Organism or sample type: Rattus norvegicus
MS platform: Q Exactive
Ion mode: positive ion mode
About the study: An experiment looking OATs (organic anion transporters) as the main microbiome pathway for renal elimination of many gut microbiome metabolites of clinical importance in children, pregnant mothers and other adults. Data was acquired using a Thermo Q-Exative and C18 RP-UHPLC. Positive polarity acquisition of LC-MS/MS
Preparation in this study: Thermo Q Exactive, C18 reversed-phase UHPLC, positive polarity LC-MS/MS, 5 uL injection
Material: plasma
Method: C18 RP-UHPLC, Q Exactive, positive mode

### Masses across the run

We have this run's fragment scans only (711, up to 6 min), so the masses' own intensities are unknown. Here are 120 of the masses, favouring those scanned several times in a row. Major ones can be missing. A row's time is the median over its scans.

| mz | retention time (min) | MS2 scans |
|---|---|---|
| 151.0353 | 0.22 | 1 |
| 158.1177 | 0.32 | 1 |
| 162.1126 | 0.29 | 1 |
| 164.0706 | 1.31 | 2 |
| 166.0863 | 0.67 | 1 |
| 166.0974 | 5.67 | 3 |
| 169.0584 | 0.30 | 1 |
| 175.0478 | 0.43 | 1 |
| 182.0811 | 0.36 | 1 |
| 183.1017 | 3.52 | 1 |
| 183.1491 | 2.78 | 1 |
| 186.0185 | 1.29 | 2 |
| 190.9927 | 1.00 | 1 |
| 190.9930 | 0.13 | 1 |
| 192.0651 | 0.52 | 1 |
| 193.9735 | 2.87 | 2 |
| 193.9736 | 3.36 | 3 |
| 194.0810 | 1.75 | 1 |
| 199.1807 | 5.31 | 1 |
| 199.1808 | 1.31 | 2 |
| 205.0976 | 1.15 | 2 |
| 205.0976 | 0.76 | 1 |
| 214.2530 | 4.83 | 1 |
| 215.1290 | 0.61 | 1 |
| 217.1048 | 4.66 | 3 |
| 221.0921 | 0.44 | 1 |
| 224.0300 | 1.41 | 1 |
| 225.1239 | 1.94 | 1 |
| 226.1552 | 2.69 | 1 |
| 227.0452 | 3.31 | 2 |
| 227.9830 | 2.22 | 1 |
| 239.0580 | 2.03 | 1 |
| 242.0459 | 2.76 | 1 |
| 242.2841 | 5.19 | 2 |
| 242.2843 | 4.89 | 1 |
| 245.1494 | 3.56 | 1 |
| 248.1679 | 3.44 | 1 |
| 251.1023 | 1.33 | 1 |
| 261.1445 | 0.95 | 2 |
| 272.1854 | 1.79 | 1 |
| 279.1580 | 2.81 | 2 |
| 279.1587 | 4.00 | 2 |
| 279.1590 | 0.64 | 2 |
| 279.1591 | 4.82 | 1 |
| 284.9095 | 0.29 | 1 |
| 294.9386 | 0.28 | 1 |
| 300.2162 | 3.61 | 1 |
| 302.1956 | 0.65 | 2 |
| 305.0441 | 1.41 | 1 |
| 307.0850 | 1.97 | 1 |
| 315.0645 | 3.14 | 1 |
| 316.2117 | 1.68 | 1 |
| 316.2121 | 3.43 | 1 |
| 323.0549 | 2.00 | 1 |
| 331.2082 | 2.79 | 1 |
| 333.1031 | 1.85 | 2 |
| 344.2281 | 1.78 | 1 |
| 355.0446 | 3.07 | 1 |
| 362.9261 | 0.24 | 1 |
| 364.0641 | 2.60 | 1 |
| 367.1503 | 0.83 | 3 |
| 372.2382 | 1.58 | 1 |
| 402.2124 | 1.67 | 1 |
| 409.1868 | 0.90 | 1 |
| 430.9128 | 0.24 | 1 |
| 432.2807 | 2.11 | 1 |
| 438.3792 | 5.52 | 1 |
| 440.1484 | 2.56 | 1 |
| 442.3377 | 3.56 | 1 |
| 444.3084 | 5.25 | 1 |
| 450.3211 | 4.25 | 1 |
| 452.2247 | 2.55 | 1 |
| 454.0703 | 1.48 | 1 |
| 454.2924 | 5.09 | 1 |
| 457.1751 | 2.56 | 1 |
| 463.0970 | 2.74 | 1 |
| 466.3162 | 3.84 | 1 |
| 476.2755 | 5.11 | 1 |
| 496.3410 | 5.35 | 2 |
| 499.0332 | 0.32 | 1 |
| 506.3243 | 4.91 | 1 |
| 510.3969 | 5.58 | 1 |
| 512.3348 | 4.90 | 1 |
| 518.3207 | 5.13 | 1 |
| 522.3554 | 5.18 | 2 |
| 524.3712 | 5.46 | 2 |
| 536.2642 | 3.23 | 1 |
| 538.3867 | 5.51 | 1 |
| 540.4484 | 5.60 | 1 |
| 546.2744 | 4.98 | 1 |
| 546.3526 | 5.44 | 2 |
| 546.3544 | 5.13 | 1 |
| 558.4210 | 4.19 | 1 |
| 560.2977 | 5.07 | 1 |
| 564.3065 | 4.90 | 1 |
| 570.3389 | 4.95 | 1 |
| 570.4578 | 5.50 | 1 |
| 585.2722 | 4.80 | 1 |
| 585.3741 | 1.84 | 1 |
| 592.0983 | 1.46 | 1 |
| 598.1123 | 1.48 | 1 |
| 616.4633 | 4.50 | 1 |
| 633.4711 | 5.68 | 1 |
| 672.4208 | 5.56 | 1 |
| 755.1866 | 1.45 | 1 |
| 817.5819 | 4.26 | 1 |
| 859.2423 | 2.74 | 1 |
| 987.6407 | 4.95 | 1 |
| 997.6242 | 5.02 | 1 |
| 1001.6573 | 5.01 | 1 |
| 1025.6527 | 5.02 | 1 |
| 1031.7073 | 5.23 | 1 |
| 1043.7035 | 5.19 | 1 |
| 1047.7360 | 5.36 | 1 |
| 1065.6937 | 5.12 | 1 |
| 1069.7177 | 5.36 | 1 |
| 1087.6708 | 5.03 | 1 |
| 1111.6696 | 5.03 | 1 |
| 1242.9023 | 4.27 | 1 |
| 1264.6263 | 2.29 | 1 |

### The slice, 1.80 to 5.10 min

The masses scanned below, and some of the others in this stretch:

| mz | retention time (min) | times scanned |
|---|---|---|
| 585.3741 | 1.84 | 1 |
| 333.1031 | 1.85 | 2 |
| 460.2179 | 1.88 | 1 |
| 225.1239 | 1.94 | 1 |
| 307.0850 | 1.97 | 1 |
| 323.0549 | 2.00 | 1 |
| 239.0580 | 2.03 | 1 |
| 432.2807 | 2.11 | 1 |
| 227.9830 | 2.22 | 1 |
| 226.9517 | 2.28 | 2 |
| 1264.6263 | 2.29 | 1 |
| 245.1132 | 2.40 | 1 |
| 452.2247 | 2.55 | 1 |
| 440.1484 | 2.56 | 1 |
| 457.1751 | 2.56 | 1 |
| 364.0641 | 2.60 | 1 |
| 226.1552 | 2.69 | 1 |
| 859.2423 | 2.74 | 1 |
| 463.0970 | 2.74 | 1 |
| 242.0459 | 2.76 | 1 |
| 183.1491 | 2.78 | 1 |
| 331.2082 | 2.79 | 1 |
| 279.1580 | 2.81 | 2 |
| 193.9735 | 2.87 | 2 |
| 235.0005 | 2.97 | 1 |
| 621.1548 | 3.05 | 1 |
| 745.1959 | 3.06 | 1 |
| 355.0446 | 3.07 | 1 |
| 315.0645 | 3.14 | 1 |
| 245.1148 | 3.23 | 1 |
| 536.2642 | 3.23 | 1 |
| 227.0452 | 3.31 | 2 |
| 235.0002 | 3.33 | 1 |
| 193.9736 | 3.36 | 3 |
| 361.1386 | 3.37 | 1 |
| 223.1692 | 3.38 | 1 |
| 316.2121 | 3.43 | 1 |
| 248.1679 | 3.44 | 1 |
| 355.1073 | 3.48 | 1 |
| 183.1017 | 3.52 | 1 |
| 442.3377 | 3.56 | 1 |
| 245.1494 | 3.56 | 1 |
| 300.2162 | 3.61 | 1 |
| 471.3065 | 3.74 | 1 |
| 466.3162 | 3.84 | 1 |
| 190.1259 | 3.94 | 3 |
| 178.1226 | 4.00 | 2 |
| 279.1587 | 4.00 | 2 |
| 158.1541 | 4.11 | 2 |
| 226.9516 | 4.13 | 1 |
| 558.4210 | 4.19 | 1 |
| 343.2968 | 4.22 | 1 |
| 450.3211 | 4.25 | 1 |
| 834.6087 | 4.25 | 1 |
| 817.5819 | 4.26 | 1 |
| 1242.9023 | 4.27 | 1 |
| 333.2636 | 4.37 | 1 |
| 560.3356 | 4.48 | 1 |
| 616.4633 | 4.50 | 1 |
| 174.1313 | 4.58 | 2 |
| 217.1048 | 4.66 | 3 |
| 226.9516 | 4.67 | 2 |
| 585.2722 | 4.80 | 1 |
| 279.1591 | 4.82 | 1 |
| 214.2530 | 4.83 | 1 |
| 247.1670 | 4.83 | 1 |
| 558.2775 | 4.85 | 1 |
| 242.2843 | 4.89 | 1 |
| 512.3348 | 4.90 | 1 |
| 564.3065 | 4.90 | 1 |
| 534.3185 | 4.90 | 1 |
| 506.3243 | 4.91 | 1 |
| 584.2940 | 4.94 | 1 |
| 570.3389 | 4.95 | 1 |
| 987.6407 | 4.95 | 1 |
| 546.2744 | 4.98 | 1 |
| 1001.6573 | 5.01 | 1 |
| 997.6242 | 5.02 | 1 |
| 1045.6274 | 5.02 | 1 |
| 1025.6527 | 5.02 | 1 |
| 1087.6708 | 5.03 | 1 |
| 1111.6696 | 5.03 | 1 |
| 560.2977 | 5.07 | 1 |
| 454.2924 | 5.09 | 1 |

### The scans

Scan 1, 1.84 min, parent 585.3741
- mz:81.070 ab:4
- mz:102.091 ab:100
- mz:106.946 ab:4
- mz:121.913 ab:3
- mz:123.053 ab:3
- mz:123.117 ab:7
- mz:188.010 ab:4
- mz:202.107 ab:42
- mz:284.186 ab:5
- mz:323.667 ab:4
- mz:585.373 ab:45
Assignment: Ion formula probably C30H53N2O9+.
Annotated peaks: 585.373 precursor | 284.186 C15H26NO4+ | 202.107 C9H16NO4+ | 123.117 C9H15+ | 102.091 C5H12NO+
Possible structures for C30H52N2O9 [M+H]+ (probability): CC1(C)CC(OC(=O)CCC(=O)OC2CC(C)(C)N(CCOC(=O)CCC(=O)O)C(C)(C)C2)CC(C)(C)N1CCO (in silico): 10% | other: 90%

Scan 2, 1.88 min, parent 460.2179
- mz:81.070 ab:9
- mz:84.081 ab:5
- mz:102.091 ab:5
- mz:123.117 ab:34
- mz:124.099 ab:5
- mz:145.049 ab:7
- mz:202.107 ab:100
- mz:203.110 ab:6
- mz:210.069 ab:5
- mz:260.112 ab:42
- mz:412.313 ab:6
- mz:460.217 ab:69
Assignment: Ion formula probably C21H34NO10+.
Annotated peaks: 460.217 precursor | 202.107 C9H16NO4+ | 145.049 C6H9O4+ | 123.117 C9H15+ | 102.091 C5H12NO+ | 84.081 C5H10N+ | 81.070 C6H9+
Possible structures for C21H33NO10 [M+H]+ (probability): CC1(C)CC(OC(=O)CCC(=O)O)CC(C)(C)N1CCOC(=O)CCC(=O)OCC(=O)O (in silico): 11% | other: 89%

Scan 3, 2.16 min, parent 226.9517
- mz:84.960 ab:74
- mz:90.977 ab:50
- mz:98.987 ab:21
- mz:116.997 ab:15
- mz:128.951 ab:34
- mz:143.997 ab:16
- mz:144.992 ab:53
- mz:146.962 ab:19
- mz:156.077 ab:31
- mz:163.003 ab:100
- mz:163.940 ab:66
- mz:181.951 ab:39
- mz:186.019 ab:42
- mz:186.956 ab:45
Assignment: Likely salt cluster ion.

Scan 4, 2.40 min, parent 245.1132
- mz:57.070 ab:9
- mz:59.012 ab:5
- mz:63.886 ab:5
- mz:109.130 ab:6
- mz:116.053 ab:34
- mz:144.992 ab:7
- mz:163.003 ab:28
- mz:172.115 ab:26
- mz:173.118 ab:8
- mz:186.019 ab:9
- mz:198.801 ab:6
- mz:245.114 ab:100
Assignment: Small ions: 59.012 C2H3O2+, 57.070 C4H9+. No formula scored well. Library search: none.

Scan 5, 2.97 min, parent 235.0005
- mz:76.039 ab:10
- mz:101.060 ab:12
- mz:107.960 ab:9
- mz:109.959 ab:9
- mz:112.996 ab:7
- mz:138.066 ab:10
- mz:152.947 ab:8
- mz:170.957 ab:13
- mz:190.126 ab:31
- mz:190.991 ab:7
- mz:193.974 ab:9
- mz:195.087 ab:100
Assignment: Small ions: 76.039 C2H6NO2+. No formula scored well. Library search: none.

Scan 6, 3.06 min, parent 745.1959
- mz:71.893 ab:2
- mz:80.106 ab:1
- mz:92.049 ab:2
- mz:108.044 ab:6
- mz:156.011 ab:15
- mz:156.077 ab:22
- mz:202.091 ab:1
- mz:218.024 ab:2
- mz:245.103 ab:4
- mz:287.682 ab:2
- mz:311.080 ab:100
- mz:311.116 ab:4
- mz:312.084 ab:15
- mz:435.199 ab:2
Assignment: Small ions: 156.077 C6H10N3O2+, 108.044 C6H6NO+. No formula scored well. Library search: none.

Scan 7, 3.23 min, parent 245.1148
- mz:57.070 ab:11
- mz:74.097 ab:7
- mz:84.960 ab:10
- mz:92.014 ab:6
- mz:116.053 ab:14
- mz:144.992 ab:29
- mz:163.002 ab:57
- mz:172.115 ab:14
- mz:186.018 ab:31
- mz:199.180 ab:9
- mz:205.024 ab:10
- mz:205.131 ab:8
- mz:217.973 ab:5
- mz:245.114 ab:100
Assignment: Small ions: 74.097 C4H12N+, 57.070 C4H9+. No formula scored well. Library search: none.

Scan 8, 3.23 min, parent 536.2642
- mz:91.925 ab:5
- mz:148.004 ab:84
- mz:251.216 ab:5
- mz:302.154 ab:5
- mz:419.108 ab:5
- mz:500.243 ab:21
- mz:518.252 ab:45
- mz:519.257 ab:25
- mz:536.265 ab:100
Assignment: Ion formula probably C26H43NNaO7S+. This ion alone may not settle the call.

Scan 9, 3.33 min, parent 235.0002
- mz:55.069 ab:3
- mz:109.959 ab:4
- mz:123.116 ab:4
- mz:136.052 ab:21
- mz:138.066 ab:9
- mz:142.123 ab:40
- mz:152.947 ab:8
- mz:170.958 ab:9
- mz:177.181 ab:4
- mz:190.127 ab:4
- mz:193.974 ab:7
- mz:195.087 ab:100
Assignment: No formula scored well. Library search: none.

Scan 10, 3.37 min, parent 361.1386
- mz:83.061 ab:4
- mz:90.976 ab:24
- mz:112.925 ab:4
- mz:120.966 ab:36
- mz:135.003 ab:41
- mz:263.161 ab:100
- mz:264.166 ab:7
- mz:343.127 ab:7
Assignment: Ion formula probably C14H27NaO7P+. Much of the strong signal is not assigned to this ion.

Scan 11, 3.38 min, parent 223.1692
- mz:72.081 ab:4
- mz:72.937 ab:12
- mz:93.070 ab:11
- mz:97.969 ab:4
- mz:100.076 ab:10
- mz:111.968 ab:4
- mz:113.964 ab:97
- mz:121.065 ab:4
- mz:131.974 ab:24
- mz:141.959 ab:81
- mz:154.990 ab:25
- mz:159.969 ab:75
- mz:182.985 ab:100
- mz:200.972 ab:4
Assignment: Ion formula probably C14H23O2+. This spectrum alone may not be enough to confirm it. Much of the strong signal is not assigned to this ion.

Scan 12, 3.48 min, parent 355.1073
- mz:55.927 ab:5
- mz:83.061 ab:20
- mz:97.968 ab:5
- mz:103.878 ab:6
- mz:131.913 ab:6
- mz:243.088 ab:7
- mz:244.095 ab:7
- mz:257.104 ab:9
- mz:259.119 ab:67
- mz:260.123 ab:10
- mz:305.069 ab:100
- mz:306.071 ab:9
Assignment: C14H19N4O5S+; most likely C14H18N4O5S as [M+H]+. No structure assigned.

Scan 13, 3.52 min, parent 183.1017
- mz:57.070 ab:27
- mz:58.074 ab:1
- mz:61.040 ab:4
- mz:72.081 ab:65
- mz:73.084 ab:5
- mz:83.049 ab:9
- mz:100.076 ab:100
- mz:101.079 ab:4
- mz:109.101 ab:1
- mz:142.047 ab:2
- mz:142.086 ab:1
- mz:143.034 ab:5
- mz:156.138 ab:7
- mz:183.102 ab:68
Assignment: Ion formula probably C10H15O3+. This spectrum alone may not be enough to confirm it. Much of the strong signal is not assigned to this ion.

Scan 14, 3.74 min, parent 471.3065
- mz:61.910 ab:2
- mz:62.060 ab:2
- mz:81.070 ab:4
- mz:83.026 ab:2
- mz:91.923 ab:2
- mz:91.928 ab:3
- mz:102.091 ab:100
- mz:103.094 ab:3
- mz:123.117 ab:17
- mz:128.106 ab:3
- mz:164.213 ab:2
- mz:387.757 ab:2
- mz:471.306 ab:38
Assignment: Ion formula probably C24H43N2O7+.
Annotated peaks: 471.306 precursor | 123.117 C9H15+ | 102.091 C5H12NO+

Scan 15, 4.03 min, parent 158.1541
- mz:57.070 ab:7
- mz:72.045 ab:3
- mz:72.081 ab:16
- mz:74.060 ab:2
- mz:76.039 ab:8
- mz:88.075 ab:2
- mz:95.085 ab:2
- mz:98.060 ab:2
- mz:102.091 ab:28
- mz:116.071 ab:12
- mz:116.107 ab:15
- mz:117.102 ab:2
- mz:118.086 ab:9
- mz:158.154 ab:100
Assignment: C9H20NO+; most likely C9H19NO as [M+H]+. No structure assigned.
Annotated peaks: 158.154 precursor | 116.107 C6H14NO+ (loss of C3H6) | 102.091 C5H12NO+ (loss of C4H8) | 95.085 C7H11+ | 88.075 C4H10NO+ (loss of C5H10) | 74.060 C3H8NO+ (loss of C6H12) | 72.081 C4H10N+ (loss of C5H10O) | 72.045 C3H6NO+ (loss of C6H14) | 57.070 C4H9+

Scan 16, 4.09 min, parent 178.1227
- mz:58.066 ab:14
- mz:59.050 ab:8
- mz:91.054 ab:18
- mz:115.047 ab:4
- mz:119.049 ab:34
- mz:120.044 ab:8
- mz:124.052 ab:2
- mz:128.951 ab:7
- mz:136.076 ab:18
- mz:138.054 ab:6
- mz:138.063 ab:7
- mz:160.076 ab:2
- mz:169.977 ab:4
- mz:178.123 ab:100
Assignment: Ion formula C11H16NO+; adduct and structure open.
Annotated peaks: 178.123 precursor | 136.076 C8H10NO+ (loss of C3H6) | 120.044 C7H6NO+ (loss of C4H10) | 119.049 C8H7O+ (loss of C3H9N) | 91.054 C7H7+ (loss of C4H9NO) | 59.050 C3H7O+ | 58.066 C3H8N+
Possible structures for C11H16NO [M]+ (probability): (2-formylphenyl)methyl-trimethylazanium, C[N+](C)(C)Cc1ccccc1C=O: 24% | trimethyl(phenacyl)azanium, C[N+](C)(C)CC(=O)c1ccccc1: 14% | (3-formylphenyl)methyl-trimethylazanium, C[N+](C)(C)Cc1cccc(C=O)c1: 10% | (4-formylphenyl)methyl-trimethylazanium, C[N+](C)(C)Cc1ccc(C=O)cc1: 6% | other: 46%

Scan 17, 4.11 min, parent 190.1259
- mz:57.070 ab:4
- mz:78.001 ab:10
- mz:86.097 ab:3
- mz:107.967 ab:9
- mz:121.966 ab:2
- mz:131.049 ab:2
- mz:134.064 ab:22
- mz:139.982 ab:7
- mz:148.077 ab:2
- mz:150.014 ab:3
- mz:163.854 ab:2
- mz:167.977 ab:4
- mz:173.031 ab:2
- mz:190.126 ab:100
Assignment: Ion formula C9H20NOS+; adduct and structure open.
Annotated peaks: 190.126 precursor | 134.064 C5H12NOS+ (loss of C4H8) | 86.097 C5H12N+ | 78.001 CH4NOS+ | 57.070 C4H9+

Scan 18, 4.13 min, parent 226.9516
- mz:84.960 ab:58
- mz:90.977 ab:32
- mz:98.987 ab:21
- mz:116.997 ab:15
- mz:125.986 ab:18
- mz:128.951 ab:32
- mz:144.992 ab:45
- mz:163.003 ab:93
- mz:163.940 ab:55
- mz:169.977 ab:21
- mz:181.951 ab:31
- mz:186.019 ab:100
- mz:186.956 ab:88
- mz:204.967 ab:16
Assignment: Likely salt cluster ion.

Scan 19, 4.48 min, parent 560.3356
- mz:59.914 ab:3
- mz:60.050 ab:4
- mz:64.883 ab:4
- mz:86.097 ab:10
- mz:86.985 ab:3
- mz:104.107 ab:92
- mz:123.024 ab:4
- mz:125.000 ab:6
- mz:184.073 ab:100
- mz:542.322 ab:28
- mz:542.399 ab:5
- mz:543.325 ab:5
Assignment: C28H51NO8P+; most likely C28H50NO8P as [M+H]+. No structure assigned.
Annotated peaks: 184.073 C5H15NO4P+ | 125.000 C2H6O4P+ | 104.107 C5H14NO+ | 86.097 C5H12N+

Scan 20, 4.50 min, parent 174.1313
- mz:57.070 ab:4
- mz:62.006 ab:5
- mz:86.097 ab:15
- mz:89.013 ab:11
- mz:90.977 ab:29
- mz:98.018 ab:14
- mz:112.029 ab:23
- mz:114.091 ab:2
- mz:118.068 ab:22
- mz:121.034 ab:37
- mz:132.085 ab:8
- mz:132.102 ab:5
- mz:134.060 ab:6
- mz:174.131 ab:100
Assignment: Ion formula probably C9H20NS+. This spectrum alone may not be enough to confirm it.

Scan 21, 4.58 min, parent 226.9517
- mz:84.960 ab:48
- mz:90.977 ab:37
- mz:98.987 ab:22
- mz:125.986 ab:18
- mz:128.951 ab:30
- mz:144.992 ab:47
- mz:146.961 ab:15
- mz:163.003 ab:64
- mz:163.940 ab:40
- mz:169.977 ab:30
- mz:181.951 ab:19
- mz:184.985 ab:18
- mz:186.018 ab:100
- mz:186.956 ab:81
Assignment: Likely salt cluster ion.

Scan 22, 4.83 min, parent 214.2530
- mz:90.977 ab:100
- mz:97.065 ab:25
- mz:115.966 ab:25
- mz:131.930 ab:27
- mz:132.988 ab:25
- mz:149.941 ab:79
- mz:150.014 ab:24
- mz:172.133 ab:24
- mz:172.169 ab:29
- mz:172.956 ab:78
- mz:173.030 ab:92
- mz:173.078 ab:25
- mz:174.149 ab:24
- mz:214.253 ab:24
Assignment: C14H32N+; most likely C14H31N as [M+H]+. No structure assigned. Much of the strong signal is not assigned to this ion.

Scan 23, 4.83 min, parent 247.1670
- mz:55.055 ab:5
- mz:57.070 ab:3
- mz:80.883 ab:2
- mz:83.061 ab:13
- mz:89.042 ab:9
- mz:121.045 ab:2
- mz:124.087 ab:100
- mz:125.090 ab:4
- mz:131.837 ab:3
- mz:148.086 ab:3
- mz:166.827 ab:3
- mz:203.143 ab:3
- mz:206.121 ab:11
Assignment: Possibly a dimer of the ion at 124.087. Small ions: 124.087 C6H10N3+, 83.061 C4H7N2+. No formula scored well. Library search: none.

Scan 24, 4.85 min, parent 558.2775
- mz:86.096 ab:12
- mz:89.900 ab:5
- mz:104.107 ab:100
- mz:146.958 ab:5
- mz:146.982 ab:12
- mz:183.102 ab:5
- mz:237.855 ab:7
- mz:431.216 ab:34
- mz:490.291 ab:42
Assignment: Small ions: 104.107 C5H14NO+, 86.096 C5H12N+. No formula scored well. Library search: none.

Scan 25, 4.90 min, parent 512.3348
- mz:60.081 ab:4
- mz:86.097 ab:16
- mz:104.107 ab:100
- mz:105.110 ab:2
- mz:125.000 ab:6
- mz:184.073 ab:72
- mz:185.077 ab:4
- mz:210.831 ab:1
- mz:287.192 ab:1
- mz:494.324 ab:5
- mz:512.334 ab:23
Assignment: A weak lead: LPC 16:0;O, C24H50NO8P, [M+H]+.
Annotated peaks: 512.334 precursor | 494.324 C24H49NO7P+ (loss of H2O) | 184.073 C5H15NO4P+ | 125.000 C2H6O4P+ | 104.107 C5H14NO+ | 86.097 C5H12N+ | 60.081 C3H10N+

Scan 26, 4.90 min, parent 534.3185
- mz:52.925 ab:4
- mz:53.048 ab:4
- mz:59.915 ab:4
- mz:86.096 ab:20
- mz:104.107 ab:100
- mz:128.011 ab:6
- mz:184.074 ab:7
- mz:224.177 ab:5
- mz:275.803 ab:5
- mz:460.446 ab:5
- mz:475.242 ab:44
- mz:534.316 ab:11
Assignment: Comes out with scan 25, and together they fit one molecule, C24H50NO8P, as [M+H]+ there and [M+Na]+ here. A weak lead: LPC 16:0;O, C24H50NO8P, [M+Na]+.
Annotated peaks: 534.316 precursor | 475.242 C21H41NaO8P+ (loss of C3H9N) | 104.107 C5H14NO+ | 86.096 C5H12N+

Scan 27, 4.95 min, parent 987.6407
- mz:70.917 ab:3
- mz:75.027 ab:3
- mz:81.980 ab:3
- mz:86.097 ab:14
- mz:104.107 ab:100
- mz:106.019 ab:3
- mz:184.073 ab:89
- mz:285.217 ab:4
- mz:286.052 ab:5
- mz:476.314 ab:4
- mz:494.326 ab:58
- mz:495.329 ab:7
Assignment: Ion formula probably C48H97N2O14P2+.
Annotated peaks: 476.314 C24H47NO6P+ | 285.217 C15H29N2O3+ | 184.073 C5H15NO4P+ | 104.107 C5H14NO+ | 86.097 C5H12N+

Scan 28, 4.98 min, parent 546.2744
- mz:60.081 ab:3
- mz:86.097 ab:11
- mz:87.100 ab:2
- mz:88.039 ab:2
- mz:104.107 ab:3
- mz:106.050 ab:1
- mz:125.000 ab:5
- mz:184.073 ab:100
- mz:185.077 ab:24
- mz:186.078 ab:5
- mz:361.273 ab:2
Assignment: Small ions: 86.097 C5H12N+. No formula scored well. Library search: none.

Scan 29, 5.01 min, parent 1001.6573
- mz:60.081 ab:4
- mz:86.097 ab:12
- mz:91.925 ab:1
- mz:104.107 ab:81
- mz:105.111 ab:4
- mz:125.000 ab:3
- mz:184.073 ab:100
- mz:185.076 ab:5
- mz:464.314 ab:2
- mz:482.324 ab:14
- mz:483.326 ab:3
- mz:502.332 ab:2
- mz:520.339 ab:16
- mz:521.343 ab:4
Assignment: Small ions: 104.107 C5H14NO+, 86.097 C5H12N+. No formula scored well. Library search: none.

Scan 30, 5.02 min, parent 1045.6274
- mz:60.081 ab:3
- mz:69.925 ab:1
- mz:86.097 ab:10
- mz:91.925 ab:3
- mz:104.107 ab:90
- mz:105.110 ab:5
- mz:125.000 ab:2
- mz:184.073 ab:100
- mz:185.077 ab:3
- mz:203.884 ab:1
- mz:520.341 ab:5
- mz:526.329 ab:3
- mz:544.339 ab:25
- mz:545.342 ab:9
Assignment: Small ions: 104.107 C5H14NO+, 86.097 C5H12N+. No formula scored well. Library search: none.

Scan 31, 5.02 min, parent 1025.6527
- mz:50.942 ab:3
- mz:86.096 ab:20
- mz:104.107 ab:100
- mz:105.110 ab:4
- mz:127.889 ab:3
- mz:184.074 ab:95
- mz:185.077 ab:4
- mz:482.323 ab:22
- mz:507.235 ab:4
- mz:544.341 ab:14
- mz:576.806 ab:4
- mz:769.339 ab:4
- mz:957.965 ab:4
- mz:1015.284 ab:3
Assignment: Small ions: 104.107 C5H14NO+, 86.096 C5H12N+. No formula scored well. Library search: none.

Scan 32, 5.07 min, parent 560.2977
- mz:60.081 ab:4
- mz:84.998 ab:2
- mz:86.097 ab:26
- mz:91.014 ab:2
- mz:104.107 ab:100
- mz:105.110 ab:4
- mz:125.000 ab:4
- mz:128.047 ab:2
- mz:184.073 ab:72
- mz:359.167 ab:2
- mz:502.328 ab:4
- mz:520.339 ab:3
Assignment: Ranked ion formulas (unconfirmed): C27H47NO9P+ 0.66. Top candidate: [M+H]+ of C27H46NO9P. If C27H47NO9P+: fragment formulas: 184.073 C5H15NO4P+, 104.107 C5H14NO+, 86.097 C5H12N+, 60.081 C3H10N+. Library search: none.

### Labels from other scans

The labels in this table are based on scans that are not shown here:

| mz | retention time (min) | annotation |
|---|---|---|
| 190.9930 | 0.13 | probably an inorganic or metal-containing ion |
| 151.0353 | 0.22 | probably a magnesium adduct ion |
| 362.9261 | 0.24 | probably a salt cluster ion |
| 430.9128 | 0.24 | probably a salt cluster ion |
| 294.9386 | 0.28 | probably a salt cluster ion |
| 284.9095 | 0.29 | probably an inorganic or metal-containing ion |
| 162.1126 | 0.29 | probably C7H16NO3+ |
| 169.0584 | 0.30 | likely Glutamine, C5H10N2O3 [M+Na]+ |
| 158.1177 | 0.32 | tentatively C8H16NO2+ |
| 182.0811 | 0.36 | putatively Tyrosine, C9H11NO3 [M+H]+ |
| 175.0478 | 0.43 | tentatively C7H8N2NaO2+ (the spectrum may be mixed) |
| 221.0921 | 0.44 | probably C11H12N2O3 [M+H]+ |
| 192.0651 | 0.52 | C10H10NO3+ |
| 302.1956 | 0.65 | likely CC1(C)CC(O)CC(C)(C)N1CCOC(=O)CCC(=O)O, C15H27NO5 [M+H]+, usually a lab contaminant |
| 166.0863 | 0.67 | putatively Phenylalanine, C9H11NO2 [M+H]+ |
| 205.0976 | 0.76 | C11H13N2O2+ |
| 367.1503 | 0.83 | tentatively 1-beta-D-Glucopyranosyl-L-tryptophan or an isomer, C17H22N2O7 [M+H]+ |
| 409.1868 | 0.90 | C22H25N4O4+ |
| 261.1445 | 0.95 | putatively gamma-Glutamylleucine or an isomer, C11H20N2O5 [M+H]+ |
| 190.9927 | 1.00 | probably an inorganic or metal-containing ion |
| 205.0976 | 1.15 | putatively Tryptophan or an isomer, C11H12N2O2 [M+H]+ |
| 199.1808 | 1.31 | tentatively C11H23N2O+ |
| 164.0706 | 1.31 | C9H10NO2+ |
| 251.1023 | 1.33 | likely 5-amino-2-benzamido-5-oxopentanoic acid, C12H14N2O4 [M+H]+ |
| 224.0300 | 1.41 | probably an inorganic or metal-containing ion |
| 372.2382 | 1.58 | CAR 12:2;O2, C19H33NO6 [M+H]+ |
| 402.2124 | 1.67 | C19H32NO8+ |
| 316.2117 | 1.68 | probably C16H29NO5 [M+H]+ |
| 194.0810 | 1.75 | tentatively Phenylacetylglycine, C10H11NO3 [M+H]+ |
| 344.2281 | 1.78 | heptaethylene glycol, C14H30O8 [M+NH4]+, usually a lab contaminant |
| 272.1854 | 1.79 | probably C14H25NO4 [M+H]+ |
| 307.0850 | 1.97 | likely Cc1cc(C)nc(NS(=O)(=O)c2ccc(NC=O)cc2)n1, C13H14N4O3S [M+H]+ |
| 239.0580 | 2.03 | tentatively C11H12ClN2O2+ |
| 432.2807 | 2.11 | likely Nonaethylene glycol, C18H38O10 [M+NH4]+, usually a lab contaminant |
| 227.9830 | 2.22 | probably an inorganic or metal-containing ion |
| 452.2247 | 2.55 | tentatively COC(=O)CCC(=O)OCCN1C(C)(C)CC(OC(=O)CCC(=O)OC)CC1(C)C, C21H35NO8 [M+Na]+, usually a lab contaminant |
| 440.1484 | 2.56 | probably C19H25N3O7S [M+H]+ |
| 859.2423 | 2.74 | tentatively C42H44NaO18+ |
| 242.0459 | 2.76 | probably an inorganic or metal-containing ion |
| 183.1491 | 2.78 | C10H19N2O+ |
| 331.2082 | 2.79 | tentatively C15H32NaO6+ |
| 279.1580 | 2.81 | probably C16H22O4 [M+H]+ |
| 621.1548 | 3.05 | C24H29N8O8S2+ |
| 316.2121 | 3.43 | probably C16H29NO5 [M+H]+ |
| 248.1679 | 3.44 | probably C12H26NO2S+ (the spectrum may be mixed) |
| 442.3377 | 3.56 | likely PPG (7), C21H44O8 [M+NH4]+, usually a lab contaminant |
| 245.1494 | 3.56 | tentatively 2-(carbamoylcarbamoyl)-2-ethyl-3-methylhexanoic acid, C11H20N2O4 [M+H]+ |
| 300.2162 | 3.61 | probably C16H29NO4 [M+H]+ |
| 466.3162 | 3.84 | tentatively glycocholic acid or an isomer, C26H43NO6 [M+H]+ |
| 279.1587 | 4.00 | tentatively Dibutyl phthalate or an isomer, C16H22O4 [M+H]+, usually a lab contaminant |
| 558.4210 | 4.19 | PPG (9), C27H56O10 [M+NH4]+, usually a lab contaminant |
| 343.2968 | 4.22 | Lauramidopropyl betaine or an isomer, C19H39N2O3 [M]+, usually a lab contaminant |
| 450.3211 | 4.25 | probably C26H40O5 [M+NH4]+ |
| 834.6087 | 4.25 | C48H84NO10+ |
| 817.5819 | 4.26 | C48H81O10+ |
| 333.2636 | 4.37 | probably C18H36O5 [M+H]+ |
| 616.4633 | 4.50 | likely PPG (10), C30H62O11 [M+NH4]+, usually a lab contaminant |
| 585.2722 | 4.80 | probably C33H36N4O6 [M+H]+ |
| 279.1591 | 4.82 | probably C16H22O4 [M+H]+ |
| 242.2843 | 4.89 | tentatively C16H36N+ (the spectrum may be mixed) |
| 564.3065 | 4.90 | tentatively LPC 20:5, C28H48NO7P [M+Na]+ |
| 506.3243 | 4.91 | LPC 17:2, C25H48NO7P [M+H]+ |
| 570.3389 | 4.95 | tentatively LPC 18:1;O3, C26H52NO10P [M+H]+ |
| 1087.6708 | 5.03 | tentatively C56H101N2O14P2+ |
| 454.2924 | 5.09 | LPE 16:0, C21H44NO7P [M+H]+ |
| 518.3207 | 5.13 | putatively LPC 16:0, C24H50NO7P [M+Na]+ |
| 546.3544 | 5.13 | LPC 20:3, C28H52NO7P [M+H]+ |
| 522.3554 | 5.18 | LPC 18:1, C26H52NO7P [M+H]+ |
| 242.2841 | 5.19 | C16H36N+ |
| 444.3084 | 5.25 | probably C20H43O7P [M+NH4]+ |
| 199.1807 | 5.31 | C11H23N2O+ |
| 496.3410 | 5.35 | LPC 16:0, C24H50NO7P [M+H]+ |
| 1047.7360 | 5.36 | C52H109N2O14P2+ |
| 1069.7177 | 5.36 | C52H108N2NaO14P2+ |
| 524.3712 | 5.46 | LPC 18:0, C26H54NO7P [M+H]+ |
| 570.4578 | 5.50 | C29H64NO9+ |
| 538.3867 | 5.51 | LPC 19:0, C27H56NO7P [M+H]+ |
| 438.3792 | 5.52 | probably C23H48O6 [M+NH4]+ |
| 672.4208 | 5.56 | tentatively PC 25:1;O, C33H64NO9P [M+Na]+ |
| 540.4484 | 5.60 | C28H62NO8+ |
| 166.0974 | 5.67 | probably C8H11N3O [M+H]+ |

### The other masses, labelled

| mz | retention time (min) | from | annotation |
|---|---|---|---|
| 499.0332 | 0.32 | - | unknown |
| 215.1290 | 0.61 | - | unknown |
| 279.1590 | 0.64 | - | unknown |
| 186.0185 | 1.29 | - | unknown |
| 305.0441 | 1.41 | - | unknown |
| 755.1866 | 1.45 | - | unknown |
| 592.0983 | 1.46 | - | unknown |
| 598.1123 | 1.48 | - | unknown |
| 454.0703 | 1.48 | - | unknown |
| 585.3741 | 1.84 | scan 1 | tentatively C30H53N2O9+ |
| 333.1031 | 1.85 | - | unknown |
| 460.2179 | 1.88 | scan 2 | tentatively C21H34NO10+ |
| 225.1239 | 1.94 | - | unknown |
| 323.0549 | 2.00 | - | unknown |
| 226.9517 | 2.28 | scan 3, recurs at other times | probably a salt cluster ion (perhaps background, or a peak's tail) |
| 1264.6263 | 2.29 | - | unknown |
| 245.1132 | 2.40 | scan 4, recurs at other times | unknown (perhaps background, or a peak's tail) |
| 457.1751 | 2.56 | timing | probably [M+NH4]+ of the molecule that gives 440.1484 (C19H25N3O7S) |
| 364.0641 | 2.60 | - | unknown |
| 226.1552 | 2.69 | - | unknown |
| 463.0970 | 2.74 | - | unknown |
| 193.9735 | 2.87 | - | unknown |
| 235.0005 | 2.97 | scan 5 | unknown |
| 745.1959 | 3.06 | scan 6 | unknown |
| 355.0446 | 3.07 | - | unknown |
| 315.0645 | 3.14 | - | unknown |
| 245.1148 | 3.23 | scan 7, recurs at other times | unknown (perhaps background, or a peak's tail) |
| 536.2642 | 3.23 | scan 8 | tentatively C26H43NNaO7S+ |
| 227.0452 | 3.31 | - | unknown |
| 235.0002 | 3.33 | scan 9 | unknown |
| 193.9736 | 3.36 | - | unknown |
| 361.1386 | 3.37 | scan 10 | tentatively C14H27NaO7P+ (the spectrum may be mixed) |
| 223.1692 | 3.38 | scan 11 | tentatively C14H23O2+ (the spectrum may be mixed) |
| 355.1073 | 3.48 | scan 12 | probably C14H18N4O5S [M+H]+ |
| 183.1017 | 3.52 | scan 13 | tentatively C10H15O3+ (the spectrum may be mixed) |
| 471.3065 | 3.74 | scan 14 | tentatively C24H43N2O7+ |
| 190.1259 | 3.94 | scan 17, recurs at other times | C9H20NOS+ (perhaps background, or a peak's tail) |
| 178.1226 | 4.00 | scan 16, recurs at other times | C11H16NO+ (perhaps background, or a peak's tail) |
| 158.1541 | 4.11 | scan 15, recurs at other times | probably C9H19NO [M+H]+ (perhaps background, or a peak's tail) |
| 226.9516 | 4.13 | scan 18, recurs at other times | probably a salt cluster ion (perhaps background, or a peak's tail) |
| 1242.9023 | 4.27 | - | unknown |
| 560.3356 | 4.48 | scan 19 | probably C28H50NO8P [M+H]+ |
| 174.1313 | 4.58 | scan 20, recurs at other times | tentatively C9H20NS+ (perhaps background, or a peak's tail) |
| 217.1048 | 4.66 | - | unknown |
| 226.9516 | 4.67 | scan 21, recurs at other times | probably a salt cluster ion (perhaps background, or a peak's tail) |
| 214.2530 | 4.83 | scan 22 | probably C14H31N [M+H]+ (the spectrum may be mixed) |
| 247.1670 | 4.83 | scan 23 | unknown |
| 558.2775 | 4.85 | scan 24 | unknown |
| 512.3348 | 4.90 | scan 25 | tentatively LPC 16:0;O, C24H50NO8P [M+H]+ |
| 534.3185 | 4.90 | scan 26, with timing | probably [M+Na]+ of the molecule that gives 512.3348 (tentatively LPC 16:0;O) |
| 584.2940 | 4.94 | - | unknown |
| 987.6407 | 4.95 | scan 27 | tentatively C48H97N2O14P2+ |
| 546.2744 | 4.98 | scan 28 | unknown |
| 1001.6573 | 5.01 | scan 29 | unknown |
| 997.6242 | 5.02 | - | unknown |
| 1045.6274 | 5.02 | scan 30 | unknown |
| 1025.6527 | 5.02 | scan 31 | unknown |
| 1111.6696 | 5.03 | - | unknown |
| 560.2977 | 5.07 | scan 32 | unknown |
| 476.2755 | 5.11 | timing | probably [M+Na]+ of the molecule that gives 454.2924 (LPE 16:0) |
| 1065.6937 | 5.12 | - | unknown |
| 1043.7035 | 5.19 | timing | probably [2M+H]+ of the molecule that gives 522.3554 (LPC 18:1) |
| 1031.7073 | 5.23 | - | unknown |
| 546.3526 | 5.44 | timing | probably [M+Na]+ of the molecule that gives 524.3712 (LPC 18:0) |
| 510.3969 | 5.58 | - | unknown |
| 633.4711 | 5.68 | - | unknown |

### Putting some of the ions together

- At 2.56 min, 2 masses probably come from one molecule, C19H25N3O7S: 440.1484 [M+H]+ and 457.1751 [M+NH4]+.
- At 4.90 min, 2 masses probably come from one molecule, tentatively LPC 16:0;O (C24H50NO8P): 512.3348 [M+H]+ and 534.3185 [M+Na]+.
- At 5.09 min, 2 masses probably come from one molecule, LPE 16:0 (C21H44NO7P): 454.2924 [M+H]+ and 476.2755 [M+Na]+.
- At 5.18 min, 2 masses probably come from one molecule, LPC 18:1 (C26H52NO7P): 522.3554 [M+H]+ and 1043.7035 [2M+H]+.
- At 5.46 min, 2 masses probably come from one molecule, LPC 18:0 (C26H54NO7P): 524.3712 [M+H]+ and 546.3526 [M+Na]+.